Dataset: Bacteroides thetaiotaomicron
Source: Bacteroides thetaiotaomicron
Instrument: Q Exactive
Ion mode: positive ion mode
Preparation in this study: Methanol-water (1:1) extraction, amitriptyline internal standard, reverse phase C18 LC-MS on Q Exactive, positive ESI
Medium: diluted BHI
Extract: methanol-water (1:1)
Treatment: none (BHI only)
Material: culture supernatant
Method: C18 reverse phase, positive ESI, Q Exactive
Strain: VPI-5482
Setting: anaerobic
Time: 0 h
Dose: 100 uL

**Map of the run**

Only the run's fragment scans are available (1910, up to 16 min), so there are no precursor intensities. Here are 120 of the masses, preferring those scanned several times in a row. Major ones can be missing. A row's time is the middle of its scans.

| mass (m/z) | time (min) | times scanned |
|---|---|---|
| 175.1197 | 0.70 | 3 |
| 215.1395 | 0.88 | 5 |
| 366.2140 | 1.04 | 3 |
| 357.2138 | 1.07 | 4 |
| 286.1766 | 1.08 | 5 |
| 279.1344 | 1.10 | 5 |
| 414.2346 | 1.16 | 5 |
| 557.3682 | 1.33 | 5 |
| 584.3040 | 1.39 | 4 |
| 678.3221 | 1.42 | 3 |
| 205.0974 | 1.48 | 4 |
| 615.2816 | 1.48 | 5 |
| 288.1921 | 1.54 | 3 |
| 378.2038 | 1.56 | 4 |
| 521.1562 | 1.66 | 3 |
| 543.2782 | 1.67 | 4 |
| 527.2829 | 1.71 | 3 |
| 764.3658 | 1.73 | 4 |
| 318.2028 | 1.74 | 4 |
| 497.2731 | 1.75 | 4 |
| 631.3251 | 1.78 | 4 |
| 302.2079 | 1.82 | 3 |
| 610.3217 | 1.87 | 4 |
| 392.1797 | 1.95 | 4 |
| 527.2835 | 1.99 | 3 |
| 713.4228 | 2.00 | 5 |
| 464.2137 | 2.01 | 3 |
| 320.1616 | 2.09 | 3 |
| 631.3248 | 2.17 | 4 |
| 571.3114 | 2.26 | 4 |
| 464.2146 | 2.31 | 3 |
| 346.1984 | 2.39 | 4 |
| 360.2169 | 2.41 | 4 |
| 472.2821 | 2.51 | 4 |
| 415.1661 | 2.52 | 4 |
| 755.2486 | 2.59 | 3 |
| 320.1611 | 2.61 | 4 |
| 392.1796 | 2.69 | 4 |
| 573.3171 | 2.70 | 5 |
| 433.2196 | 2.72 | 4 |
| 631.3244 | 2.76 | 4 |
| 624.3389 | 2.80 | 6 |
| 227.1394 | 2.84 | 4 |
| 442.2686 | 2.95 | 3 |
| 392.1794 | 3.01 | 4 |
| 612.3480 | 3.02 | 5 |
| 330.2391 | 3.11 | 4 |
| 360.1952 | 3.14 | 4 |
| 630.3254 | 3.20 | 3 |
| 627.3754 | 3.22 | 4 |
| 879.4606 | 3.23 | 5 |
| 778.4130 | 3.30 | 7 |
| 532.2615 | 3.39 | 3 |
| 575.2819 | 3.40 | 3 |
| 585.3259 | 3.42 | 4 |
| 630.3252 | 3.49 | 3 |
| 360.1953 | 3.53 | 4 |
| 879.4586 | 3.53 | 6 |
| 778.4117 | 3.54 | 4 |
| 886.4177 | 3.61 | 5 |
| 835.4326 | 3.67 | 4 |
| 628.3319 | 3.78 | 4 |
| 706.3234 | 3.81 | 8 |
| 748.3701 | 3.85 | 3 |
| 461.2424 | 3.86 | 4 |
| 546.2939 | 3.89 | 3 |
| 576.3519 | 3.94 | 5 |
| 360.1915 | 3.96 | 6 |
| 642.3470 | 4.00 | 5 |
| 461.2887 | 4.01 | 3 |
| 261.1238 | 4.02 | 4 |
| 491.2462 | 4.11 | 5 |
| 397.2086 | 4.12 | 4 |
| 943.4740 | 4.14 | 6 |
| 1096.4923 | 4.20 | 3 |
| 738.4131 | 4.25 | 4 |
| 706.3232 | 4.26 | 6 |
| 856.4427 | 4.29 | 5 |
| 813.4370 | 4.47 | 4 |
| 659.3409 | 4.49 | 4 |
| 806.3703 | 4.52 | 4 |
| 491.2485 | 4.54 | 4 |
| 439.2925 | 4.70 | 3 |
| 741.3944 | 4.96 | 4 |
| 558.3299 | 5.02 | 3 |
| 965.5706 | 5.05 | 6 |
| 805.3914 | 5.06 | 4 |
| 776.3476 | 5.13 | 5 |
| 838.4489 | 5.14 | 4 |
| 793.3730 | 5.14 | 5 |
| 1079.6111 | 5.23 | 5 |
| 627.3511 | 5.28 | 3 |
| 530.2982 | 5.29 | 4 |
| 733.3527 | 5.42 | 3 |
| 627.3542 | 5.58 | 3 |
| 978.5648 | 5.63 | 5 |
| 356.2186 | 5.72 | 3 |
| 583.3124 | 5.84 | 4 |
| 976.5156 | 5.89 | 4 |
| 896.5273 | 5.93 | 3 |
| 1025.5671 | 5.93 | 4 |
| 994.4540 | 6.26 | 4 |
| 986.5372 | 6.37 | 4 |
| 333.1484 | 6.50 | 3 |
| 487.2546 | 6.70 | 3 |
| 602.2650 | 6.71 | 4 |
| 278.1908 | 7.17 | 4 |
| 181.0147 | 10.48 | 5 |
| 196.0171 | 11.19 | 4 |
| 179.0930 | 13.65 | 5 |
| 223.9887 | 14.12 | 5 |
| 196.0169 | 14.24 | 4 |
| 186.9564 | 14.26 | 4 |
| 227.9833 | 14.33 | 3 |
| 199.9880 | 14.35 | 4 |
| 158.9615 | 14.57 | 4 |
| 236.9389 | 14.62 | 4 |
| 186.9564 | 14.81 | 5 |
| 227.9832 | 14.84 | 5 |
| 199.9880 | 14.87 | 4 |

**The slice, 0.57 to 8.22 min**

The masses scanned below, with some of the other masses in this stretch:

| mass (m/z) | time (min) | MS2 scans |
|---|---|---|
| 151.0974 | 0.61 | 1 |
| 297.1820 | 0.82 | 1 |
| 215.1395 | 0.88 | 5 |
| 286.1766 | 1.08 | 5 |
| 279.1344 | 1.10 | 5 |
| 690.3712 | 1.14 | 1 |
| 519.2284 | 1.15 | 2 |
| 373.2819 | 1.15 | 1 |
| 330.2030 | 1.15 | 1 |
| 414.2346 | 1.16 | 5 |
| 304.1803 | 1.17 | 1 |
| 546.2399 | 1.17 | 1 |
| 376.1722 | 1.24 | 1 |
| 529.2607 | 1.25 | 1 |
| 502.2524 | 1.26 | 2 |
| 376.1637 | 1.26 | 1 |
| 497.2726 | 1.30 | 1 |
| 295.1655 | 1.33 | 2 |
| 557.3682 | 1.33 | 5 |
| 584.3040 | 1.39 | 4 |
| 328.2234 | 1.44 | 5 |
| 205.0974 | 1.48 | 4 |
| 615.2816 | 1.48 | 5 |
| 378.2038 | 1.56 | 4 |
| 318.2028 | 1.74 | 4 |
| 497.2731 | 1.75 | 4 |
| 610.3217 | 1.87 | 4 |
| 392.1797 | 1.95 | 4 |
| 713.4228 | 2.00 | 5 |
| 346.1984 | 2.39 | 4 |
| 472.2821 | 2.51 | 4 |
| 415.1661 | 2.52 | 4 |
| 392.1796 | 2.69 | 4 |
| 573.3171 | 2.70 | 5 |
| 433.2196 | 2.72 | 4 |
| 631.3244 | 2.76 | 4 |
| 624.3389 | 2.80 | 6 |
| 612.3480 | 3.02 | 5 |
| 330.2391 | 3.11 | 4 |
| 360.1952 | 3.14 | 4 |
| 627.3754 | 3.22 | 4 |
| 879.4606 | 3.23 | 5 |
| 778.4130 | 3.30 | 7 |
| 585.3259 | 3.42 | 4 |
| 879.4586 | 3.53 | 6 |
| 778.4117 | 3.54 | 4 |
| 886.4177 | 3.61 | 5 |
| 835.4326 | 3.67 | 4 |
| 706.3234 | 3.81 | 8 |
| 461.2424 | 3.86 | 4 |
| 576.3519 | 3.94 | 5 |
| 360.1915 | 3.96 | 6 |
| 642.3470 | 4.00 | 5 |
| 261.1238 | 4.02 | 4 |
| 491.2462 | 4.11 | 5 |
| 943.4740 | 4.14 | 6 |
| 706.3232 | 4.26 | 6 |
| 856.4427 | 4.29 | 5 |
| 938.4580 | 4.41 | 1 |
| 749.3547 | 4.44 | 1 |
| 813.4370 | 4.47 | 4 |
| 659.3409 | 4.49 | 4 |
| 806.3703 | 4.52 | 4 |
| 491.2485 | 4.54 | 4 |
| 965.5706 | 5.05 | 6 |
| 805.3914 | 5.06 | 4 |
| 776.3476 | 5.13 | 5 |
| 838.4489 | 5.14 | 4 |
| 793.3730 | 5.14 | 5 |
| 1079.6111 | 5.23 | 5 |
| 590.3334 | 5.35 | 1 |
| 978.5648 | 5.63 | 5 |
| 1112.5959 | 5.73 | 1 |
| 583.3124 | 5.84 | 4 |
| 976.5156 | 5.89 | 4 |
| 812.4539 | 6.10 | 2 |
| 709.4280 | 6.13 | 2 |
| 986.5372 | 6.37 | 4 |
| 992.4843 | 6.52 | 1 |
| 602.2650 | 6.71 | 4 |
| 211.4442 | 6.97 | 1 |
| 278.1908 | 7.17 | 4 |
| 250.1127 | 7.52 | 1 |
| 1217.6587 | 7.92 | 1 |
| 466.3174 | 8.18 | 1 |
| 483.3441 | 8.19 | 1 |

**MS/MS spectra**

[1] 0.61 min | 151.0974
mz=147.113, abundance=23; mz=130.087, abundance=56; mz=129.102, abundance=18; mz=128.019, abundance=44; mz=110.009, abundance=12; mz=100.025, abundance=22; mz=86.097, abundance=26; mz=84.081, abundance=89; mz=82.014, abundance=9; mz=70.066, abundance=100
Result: Low-mass fragments fit 86.097 C5H12N+, 84.081 C5H10N+, 70.066 C4H8N+. No formula scored well. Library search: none.

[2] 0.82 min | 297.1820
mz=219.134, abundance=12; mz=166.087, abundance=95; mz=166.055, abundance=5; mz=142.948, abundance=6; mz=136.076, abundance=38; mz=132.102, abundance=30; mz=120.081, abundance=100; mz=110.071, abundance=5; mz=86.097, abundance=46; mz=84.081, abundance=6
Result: The ion is C15H25N2O4+. Likely class: Carboxylic acids and derivatives.
Annotated peaks:
  219.134 C9H19N2O4+
  166.087 C9H12NO2+
  136.076 C8H10NO+
  132.102 C6H14NO2+
  120.081 C8H10N+
  86.097 C5H12N+
  84.081 C5H10N+

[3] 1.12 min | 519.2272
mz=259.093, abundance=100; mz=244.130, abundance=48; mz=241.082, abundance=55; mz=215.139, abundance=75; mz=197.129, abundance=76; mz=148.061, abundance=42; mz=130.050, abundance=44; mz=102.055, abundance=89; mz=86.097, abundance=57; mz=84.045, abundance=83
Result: Low-mass fragments fit 148.061 C5H10NO4+, 130.050 C5H8NO3+, 102.055 C4H8NO2+, 86.097 C5H12N+, 84.045 C4H6NO+. No formula scored well. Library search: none.

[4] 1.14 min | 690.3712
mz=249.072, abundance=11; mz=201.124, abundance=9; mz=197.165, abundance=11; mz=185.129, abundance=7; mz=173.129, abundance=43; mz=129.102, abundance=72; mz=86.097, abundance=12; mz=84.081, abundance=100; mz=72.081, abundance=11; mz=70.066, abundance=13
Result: Tentative composition C29H52N7O12+.
Annotated peaks:
  249.072 C8H13N2O7+
  201.124 C9H17N2O3+
  197.165 C11H21N2O+
  185.129 C9H17N2O2+
  173.129 C8H17N2O2+
  129.102 C6H13N2O+
  86.097 C5H12N+
  84.081 C5H10N+
  72.081 C4H10N+
  70.066 C4H8N+

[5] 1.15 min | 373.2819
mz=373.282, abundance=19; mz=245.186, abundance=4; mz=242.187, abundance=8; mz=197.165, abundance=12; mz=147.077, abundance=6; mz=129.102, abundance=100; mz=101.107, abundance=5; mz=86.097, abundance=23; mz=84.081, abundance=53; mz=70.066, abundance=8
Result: [M+H]+ of C18H36N4O4; a weak lead is Leu-Lys-Leu, CC(C)CC(N)C(=O)NC(CCCCN)C(=O)NC(CC(C)C)C(=O)O or something close to it.
Annotated peaks:
  373.282 precursor
  245.186 C12H25N2O3+
  242.187 C12H24N3O2+
  197.165 C11H21N2O+
  147.077 C5H11N2O3+
  129.102 C6H13N2O+
  101.107 C5H13N2+
  86.097 C5H12N+
  84.081 C5H10N+
  70.066 C4H8N+

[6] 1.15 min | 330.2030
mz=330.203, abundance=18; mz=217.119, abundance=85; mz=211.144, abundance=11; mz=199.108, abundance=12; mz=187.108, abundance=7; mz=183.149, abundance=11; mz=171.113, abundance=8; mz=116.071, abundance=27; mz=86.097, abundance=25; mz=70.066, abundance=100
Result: [M+H]+ of C15H27N3O5; a weak lead is Ile-Pro-Thr, CCC(C)C(N)C(=O)N1CCCC1C(=O)NC(C(=O)O)C(C)O or something close to it. Likely class: Carboxylic acids and derivatives.
Annotated peaks:
  330.203 precursor
  217.119 C9H17N2O4+
  211.144 C11H19N2O2+
  199.108 C9H15N2O3+
  187.108 C8H15N2O3+
  183.149 C10H19N2O+
  171.113 C8H15N2O2+
  116.071 C5H10NO2+
  86.097 C5H12N+
  70.066 C4H8N+

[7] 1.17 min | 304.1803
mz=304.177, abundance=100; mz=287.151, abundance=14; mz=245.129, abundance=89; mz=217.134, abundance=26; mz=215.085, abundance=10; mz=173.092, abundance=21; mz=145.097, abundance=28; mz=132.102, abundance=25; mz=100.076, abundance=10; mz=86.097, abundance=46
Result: Low-mass fragments fit 145.097 C6H13N2O2+, 132.102 C6H14NO2+, 100.076 C5H10NO+, 86.097 C5H12N+. No formula scored well. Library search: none.

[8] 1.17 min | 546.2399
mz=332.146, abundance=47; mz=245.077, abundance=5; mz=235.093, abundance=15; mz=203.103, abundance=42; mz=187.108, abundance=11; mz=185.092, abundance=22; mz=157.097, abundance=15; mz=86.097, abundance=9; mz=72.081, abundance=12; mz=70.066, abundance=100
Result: Tentative composition C22H36N5O11+. The call may need more than this one scan.
Structure candidates for C22H35N5O11 [M+H]+, most likely first:
  CC(C)C(NC(=O)C(N)CC(=O)O)C(=O)N1CCCC1C(=O)NC(CO)C(=O)NC(CCC(=O)O)C(=O)O (in silico) (12%)
  none of these (88%)
Annotated peaks:
  332.146 C13H22N3O7+
  245.077 C9H13N2O6+
  235.093 C8H15N2O6+
  203.103 C8H15N2O4+
  187.108 C8H15N2O3+
  185.092 C8H13N2O3+
  157.097 C7H13N2O2+
  86.097 C5H12N+
  72.081 C4H10N+
  70.066 C4H8N+

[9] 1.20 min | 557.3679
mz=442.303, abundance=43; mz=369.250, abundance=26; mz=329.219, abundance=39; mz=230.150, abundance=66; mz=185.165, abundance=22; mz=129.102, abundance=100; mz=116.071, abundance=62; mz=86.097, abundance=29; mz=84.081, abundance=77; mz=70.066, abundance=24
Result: [M+H]+ of C26H48N6O7; a weak lead is CCC(C)C(NC(=O)C(NC(=O)C(CCCCN)NC(=O)C(N)C(C)O)C(C)C)C(=O)N1CCCC1C(=O)O or something close to it.
Structure candidates for C26H48N6O7 [M+H]+, most likely first:
  CCC(C)C(NC(=O)C(NC(=O)C(CCCCN)NC(=O)C(N)C(C)O)C(C)C)C(=O)N1CCCC1C(=O)O (14%)
  none of these (86%)
Annotated peaks:
  442.303 C21H40N5O5+
  369.250 C18H33N4O4+
  329.219 C15H29N4O4+
  230.150 C10H20N3O3+
  185.165 C10H21N2O+
  129.102 C6H13N2O+
  116.071 C5H10NO2+
  86.097 C5H12N+
  84.081 C5H10N+
  70.066 C4H8N+

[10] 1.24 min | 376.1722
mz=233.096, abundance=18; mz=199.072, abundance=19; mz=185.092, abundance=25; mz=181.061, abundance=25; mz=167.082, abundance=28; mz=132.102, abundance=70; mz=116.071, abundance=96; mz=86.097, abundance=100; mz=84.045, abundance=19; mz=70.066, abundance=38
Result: [M+H]+ of C15H25N3O8; a weak lead is Glu-Asp-Ile, CCC(C)C(NC(=O)C(CC(=O)O)NC(=O)C(N)CCC(=O)O)C(=O)O or something close to it.
Structure candidates for C15H25N3O8 [M+H]+, most likely first:
  Glu-Asp-Ile, CCC(C)C(NC(=O)C(CC(=O)O)NC(=O)C(N)CCC(=O)O)C(=O)O (27%)
  Glu-Asp-Leu, CC(C)CC(NC(=O)C(CC(=O)O)NC(=O)C(N)CCC(=O)O)C(=O)O (8%)
  none of these (65%)
Annotated peaks:
  199.072 C8H11N2O4+
  185.092 C8H13N2O3+
  181.061 C8H9N2O3+
  167.082 C8H11N2O2+
  132.102 C6H14NO2+
  116.071 C5H10NO2+
  86.097 C5H12N+
  84.045 C4H6NO+
  70.066 C4H8N+

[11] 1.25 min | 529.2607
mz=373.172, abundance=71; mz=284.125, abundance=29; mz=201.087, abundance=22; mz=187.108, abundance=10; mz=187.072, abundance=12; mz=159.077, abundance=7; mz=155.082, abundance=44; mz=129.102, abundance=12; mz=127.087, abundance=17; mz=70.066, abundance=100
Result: Likely formula C22H36N6O9 ([M+H]+, ion C22H37N6O9+).
Annotated peaks:
  373.172 C15H25N4O7+
  284.125 C12H18N3O5+
  201.087 C8H13N2O4+
  187.108 C8H15N2O3+
  187.072 C7H11N2O4+
  159.077 C6H11N2O3+
  155.082 C7H11N2O2+
  129.102 C6H13N2O+
  127.087 C6H11N2O+
  70.066 C4H8N+

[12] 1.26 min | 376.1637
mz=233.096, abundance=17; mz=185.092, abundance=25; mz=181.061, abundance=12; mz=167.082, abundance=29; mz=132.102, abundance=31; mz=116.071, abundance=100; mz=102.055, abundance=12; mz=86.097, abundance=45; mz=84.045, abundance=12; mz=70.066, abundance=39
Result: Low-mass fragments fit 167.082 C8H11N2O2+, 132.102 C6H14NO2+, 116.071 C5H10NO2+, 102.055 C4H8NO2+, 86.097 C5H12N+, 84.045 C4H6NO+, 70.066 C4H8N+. No formula scored well. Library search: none.

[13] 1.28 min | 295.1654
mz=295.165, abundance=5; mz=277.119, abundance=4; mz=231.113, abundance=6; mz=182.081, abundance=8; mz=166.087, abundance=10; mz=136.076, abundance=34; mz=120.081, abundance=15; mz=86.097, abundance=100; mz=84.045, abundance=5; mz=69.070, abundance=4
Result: [M+H]+ of C15H22N2O4; a weak lead is H-Leu-Tyr-OH, CC(C)CC(N)C(=O)NC(Cc1ccc(O)cc1)C(=O)O or something close to it.
Annotated peaks:
  295.165 precursor
  231.113 C13H15N2O2+
  182.081 C9H12NO3+
  166.087 C9H12NO2+
  136.076 C8H10NO+
  120.081 C8H10N+
  86.097 C5H12N+
  84.045 C4H6NO+

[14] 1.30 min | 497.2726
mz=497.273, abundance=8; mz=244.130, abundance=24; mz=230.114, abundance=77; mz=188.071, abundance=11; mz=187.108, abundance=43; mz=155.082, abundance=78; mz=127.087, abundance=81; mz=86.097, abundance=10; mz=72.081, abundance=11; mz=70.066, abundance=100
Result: [M+H]+ of C22H36N6O7; a weak lead is CCC(C)C(NC(=O)C1CCCN1C(=O)CN)C(=O)N1CCCC1C(=O)NC(CC(N)=O)C(=O)O or something close to it. Likely class: Polypeptides. This scan alone may not settle the call.
Structure candidates for C22H36N6O7 [M+H]+, most likely first:
  CCC(C)C(NC(=O)C1CCCN1C(=O)CN)C(=O)N1CCCC1C(=O)NC(CC(N)=O)C(=O)O (18%)
  CC(C)CC(NC(=O)C1CCCN1C(=O)CN)C(=O)N1CCCC1C(=O)NC(CC(N)=O)C(=O)O (in silico) (5%)
  none of these (77%)
Annotated peaks:
  497.273 precursor
  244.130 C10H18N3O4+
  230.114 C9H16N3O4+
  188.071 C11H10NO2+
  187.108 C8H15N2O3+
  155.082 C7H11N2O2+
  127.087 C6H11N2O+
  86.097 C5H12N+
  72.081 C4H10N+
  70.066 C4H8N+

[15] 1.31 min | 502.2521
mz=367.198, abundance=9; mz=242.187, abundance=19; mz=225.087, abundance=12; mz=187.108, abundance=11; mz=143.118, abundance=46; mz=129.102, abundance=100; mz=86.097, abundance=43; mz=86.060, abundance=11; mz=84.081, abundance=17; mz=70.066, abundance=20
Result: Likely formula C21H35N5O9 ([M+H]+, ion C21H36N5O9+). This scan alone may not settle the call.
Annotated peaks:
  242.187 C12H24N3O2+
  225.087 C10H13N2O4+
  187.108 C8H15N2O3+
  143.118 C7H15N2O+
  129.102 C6H13N2O+
  86.097 C5H12N+
  86.060 C4H8NO+
  84.081 C5H10N+
  70.066 C4H8N+

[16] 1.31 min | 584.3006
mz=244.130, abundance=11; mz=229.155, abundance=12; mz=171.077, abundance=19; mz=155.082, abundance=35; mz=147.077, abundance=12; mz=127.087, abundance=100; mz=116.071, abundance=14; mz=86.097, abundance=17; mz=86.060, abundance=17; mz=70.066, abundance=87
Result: Low-mass fragments fit 171.077 C7H11N2O3+, 155.082 C7H11N2O2+, 147.077 C5H11N2O3+, 127.087 C6H11N2O+, 116.071 C5H10NO2+, 86.097 C5H12N+, 86.060 C4H8NO+, 70.066 C4H8N+. No formula scored well. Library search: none.

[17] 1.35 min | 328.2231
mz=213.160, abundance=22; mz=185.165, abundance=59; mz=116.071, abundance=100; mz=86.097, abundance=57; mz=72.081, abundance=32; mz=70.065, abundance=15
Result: Likely formula C16H29N3O4 ([M+H]+, ion C16H30N3O4+).
Structure candidates for C16H29N3O4 [M+H]+, most likely first:
  Ile-Val-Pro, CCC(C)C(N)C(=O)NC(C(=O)N1CCCC1C(=O)O)C(C)C (10%)
  Val-Ile-Pro, CCC(C)C(NC(=O)C(N)C(C)C)C(=O)N1CCCC1C(=O)O (8%)
  Leu-Val-Pro, CC(C)CC(N)C(=O)NC(C(=O)N1CCCC1C(=O)O)C(C)C (6%)
  Val-Leu-Pro, CC(C)CC(NC(=O)C(N)C(C)C)C(=O)N1CCCC1C(=O)O (4%)
  none of these (72%)
Annotated peaks:
  213.160 C11H21N2O2+
  185.165 C10H21N2O+
  116.071 C5H10NO2+
  86.097 C5H12N+
  72.081 C4H10N+
  70.065 C4H8N+

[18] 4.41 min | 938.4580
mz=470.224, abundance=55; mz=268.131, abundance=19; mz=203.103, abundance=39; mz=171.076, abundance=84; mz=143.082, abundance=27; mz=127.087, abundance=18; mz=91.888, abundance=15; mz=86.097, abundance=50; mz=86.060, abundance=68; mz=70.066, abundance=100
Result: Low-mass fragments fit 171.076 C7H11N2O3+, 143.082 C6H11N2O2+, 86.097 C5H12N+, 86.060 C4H8NO+, 70.066 C4H8N+. No formula scored well. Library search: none.

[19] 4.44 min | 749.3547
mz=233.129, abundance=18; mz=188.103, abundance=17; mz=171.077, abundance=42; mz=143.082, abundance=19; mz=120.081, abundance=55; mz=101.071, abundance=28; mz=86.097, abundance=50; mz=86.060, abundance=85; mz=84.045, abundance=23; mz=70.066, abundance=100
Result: Low-mass fragments fit 171.077 C7H11N2O3+, 143.082 C6H11N2O2+, 120.081 C8H10N+, 101.071 C4H9N2O+, 86.097 C5H12N+, 86.060 C4H8NO+, 84.045 C4H6NO+, 70.066 C4H8N+. No formula scored well. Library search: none.

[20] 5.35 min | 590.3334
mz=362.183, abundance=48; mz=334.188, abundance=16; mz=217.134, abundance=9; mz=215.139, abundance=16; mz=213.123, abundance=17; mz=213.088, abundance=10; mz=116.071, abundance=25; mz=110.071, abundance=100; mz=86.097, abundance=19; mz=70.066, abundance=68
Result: Tentative composition C28H44N7O7+.
Annotated peaks:
  362.183 C17H24N5O4+
  334.188 C16H24N5O3+
  217.134 C13H17N2O+
  215.139 C10H19N2O3+
  213.123 C10H17N2O3+
  213.088 C9H13N2O4+
  116.071 C5H10NO2+
  110.071 C5H8N3+
  86.097 C5H12N+
  70.066 C4H8N+

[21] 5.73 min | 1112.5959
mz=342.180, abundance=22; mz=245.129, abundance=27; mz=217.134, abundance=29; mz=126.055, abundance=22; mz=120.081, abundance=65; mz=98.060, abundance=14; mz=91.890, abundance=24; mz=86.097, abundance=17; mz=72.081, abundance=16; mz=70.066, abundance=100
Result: Low-mass fragments fit 126.055 C6H8NO2+, 120.081 C8H10N+, 98.060 C5H8NO+, 86.097 C5H12N+, 72.081 C4H10N+, 70.066 C4H8N+. No formula scored well. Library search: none.

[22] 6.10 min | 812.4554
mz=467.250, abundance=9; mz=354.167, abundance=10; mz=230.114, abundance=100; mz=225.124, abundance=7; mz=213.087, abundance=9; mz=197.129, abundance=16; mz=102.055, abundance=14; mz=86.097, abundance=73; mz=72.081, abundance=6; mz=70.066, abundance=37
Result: Low-mass fragments fit 102.055 C4H8NO2+, 86.097 C5H12N+, 72.081 C4H10N+, 70.066 C4H8N+. No formula scored well. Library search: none.

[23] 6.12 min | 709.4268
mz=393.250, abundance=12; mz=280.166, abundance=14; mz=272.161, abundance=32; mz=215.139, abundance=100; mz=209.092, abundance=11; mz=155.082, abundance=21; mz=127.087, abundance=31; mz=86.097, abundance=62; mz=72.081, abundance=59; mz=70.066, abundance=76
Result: Tentative composition C33H57N8O9+. Another ion of the same compound would help confirm this.
Annotated peaks:
  280.166 C14H22N3O3+
  215.139 C10H19N2O3+
  209.092 C10H13N2O3+
  155.082 C7H11N2O2+
  127.087 C6H11N2O+
  86.097 C5H12N+
  72.081 C4H10N+
  70.066 C4H8N+

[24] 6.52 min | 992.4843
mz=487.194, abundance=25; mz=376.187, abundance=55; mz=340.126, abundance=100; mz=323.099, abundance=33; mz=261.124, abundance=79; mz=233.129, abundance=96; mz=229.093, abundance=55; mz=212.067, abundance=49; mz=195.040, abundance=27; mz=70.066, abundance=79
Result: Tentative composition C47H66N11O13+.
Annotated peaks:
  261.124 C14H17N2O3+
  233.129 C13H17N2O2+
  229.093 C8H13N4O4+
  212.067 C8H10N3O4+
  195.040 C8H7N2O4+
  70.066 C4H8N+

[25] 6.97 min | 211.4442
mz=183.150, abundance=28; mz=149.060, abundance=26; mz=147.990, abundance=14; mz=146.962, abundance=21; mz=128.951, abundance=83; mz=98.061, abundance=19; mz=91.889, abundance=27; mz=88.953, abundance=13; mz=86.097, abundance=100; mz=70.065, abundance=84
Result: No formula scored well. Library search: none.

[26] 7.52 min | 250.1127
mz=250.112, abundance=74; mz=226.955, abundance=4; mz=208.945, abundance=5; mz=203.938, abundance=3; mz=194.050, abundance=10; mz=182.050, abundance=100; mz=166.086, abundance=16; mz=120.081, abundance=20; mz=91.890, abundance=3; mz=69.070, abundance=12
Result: Tentatively N-(3-methylbut-2-enyl)-2-methylsulfanyl-7H-purin-6-amine, CSc1nc(NCC=C(C)C)c2[nH]cnc2n1 (C11H15N5S, [M+H]+).
Structure candidates for C11H15N5S [M+H]+, most likely first:
  N-(3-methylbut-2-enyl)-2-methylsulfanyl-7H-purin-6-amine, CSc1nc(NCC=C(C)C)c2[nH]cnc2n1 (58%)
  none of these (42%)
Annotated peaks:
  250.112 precursor
  194.050 C7H8N5S+
  182.050 C6H8N5S+
  120.081 C8H10N+
  69.070 C5H9+

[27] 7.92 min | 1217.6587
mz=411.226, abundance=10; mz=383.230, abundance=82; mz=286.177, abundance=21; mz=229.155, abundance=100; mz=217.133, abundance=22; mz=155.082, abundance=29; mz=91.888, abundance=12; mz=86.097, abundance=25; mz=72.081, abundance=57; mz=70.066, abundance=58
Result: Low-mass fragments fit 155.082 C7H11N2O2+, 86.097 C5H12N+, 72.081 C4H10N+, 70.066 C4H8N+. No formula scored well. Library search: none.

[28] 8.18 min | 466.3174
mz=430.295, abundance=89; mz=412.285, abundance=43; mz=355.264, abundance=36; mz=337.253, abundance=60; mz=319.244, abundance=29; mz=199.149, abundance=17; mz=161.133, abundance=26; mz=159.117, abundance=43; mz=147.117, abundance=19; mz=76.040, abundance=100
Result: Tentatively glycohyocholic acid, CC(CCC(=O)NCC(=O)O)C1CCC2C3C(O)C(O)C4CC(O)CCC4(C)C3CCC12C (C26H43NO6, [M+H]+).
Structure candidates for C26H43NO6 [M+H]+, most likely first:
  glycohyocholic acid, CC(CCC(=O)NCC(=O)O)C1CCC2C3C(O)C(O)C4CC(O)CCC4(C)C3CCC12C (69%)
  none of these (31%)
Annotated peaks:
  430.295 C26H40NO4+
  412.285 C26H38NO3+
  355.264 C24H35O2+
  337.253 C24H33O+
  319.244 C24H31+
  199.149 C15H19+
  161.133 C12H17+
  159.117 C12H15+
  147.117 C11H15+
  76.040 C2H6NO2+

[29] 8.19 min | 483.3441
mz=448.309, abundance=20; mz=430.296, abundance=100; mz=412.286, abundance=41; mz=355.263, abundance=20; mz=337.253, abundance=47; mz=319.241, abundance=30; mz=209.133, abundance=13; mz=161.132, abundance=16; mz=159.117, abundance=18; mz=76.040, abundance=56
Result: Comes out with scan 28, and together they fit one molecule, C26H43NO6, as [M+H]+ there and [M+NH4]+ here. So this ion is probably C26H47N2O6+.
Structure candidates for C26H43NO6 [M+NH4]+, most likely first:
  glycohyocholic acid, CC(CCC(=O)NCC(=O)O)C1CCC2C3C(O)C(O)C4CC(O)CCC4(C)C3CCC12C (27%)
  CC(CCC(=O)NCC(=O)O)C1CCC2C3(O)CCC4CC(O)CCC4(C)C3CC(O)C12C (3%)
  CC(CCC(=O)NCC(=O)O)C1CCC2C3CC(O)C4(O)CC(O)CCC4(C)C3CCC12C (3%)
  none of these (67%)
Annotated peaks:
  430.296 C26H40NO4+
  412.286 C26H38NO3+
  355.263 C24H35O2+
  337.253 C24H33O+
  209.133 C16H17+
  161.132 C12H17+
  159.117 C12H15+
  76.040 C2H6NO2+

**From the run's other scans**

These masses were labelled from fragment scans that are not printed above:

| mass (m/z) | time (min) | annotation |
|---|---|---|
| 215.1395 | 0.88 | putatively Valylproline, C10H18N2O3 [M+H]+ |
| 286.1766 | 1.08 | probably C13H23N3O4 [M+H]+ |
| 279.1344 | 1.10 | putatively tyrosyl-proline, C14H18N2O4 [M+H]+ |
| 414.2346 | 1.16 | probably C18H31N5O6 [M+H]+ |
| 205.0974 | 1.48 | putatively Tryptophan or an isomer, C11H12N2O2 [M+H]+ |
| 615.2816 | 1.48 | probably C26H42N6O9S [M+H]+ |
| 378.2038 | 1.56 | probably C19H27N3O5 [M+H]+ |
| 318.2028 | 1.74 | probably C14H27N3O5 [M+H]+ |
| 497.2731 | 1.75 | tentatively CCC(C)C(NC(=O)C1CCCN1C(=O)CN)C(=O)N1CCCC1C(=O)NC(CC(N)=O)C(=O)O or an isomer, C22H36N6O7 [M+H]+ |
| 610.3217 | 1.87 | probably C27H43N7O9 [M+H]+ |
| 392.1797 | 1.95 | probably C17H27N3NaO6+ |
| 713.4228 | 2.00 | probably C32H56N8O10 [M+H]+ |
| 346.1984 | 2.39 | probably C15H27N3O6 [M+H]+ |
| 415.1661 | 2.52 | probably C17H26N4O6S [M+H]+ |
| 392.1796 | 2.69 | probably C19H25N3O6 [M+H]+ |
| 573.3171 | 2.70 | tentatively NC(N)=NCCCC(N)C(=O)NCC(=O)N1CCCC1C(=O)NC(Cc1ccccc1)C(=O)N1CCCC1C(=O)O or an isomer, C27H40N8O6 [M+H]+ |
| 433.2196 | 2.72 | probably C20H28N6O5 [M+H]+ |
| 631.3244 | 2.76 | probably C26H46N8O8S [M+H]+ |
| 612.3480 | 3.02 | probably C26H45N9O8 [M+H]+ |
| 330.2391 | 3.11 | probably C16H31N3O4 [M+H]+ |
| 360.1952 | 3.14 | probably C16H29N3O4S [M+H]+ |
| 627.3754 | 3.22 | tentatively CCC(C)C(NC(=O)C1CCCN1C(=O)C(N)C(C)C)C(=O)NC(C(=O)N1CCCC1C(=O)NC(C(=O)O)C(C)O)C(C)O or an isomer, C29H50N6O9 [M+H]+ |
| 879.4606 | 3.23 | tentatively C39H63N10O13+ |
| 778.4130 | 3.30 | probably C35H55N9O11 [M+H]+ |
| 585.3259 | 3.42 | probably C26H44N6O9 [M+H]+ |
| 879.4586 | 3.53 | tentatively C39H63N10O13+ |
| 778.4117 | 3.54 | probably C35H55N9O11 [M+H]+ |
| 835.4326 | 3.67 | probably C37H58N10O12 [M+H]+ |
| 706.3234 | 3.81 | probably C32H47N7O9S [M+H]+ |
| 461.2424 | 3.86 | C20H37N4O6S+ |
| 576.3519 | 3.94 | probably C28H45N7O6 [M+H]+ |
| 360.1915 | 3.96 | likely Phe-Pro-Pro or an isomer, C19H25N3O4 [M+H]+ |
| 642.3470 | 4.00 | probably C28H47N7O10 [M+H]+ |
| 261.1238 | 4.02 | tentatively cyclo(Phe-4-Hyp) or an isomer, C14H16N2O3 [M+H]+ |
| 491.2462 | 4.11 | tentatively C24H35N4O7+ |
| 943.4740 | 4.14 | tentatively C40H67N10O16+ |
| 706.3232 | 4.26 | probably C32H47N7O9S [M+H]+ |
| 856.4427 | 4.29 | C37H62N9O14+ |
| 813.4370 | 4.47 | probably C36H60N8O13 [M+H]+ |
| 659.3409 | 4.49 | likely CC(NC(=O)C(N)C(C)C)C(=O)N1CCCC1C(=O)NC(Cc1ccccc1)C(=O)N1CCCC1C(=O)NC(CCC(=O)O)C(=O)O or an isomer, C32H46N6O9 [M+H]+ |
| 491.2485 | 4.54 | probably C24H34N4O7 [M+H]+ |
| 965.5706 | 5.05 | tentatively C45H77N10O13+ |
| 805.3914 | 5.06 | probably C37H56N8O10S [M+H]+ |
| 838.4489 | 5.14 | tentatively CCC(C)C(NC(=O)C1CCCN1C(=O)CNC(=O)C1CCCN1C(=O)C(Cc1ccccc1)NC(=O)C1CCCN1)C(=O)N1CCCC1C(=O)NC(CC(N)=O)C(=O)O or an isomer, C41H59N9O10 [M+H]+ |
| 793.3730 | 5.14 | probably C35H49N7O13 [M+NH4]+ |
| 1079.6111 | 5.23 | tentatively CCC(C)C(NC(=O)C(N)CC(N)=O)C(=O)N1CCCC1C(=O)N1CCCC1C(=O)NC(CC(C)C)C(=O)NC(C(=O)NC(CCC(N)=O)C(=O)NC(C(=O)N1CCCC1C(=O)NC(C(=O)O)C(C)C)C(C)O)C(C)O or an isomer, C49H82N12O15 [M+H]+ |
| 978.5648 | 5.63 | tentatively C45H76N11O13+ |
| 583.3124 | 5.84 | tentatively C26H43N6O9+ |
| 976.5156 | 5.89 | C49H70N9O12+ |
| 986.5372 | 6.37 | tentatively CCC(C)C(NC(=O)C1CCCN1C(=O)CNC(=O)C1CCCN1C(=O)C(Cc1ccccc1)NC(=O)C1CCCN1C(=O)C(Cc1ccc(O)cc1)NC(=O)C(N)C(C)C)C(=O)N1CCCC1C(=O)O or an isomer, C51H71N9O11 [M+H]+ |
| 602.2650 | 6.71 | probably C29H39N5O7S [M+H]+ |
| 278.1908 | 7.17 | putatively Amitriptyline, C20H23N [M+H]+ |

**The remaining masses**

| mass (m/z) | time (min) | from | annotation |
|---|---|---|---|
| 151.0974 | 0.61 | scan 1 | not assigned |
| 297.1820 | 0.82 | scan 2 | C15H25N2O4+ |
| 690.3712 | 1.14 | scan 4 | tentatively C29H52N7O12+ |
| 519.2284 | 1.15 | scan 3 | not assigned |
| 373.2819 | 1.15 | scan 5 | tentatively Leu-Lys-Leu or an isomer, C18H36N4O4 [M+H]+ |
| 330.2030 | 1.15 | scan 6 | tentatively Ile-Pro-Thr or an isomer, C15H27N3O5 [M+H]+ |
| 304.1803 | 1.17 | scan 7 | not assigned |
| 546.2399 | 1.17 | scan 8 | tentatively C22H36N5O11+ |
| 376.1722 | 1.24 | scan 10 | tentatively Glu-Asp-Ile or an isomer, C15H25N3O8 [M+H]+ |
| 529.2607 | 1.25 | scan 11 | probably C22H36N6O9 [M+H]+ |
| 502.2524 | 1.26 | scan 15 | probably C21H35N5O9 [M+H]+ |
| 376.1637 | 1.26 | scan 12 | not assigned |
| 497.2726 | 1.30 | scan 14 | tentatively CCC(C)C(NC(=O)C1CCCN1C(=O)CN)C(=O)N1CCCC1C(=O)NC(CC(N)=O)C(=O)O or an isomer, C22H36N6O7 [M+H]+ |
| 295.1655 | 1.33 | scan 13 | tentatively H-Leu-Tyr-OH or an isomer, C15H22N2O4 [M+H]+ |
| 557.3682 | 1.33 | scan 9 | tentatively CCC(C)C(NC(=O)C(NC(=O)C(CCCCN)NC(=O)C(N)C(C)O)C(C)C)C(=O)N1CCCC1C(=O)O or an isomer, C26H48N6O7 [M+H]+ |
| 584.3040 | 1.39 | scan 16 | not assigned |
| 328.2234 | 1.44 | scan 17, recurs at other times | probably C16H29N3O4 [M+H]+ (perhaps background, or a peak's tail) |
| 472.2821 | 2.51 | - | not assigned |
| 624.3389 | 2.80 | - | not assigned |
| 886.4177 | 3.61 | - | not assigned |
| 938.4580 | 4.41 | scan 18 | not assigned |
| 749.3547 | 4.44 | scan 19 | not assigned |
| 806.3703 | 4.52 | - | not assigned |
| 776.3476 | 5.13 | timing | probably [M+H]+ of the molecule that gives 793.3730 (C35H49N7O13) |
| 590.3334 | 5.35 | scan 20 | tentatively C28H44N7O7+ |
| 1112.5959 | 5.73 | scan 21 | not assigned |
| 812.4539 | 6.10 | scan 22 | not assigned |
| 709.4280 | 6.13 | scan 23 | tentatively C33H57N8O9+ |
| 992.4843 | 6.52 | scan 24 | tentatively C47H66N11O13+ |
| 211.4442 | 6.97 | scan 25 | not assigned |
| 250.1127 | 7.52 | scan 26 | tentatively N-(3-methylbut-2-enyl)-2-methylsulfanyl-7H-purin-6-amine, C11H15N5S [M+H]+ |
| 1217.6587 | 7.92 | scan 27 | not assigned |
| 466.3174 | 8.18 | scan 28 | tentatively glycohyocholic acid, C26H43NO6 [M+H]+ |
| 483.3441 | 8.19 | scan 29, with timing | probably [M+NH4]+ of the molecule that gives 466.3174 (tentatively glycohyocholic acid) |

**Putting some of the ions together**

- At 5.14 min, 2 masses probably come from one molecule, C35H49N7O13: 793.3730 [M+NH4]+ and 776.3476 [M+H]+.
- At 8.18 min, 2 masses probably come from one molecule, tentatively glycohyocholic acid (C26H43NO6): 466.3174 [M+H]+ and 483.3441 [M+NH4]+.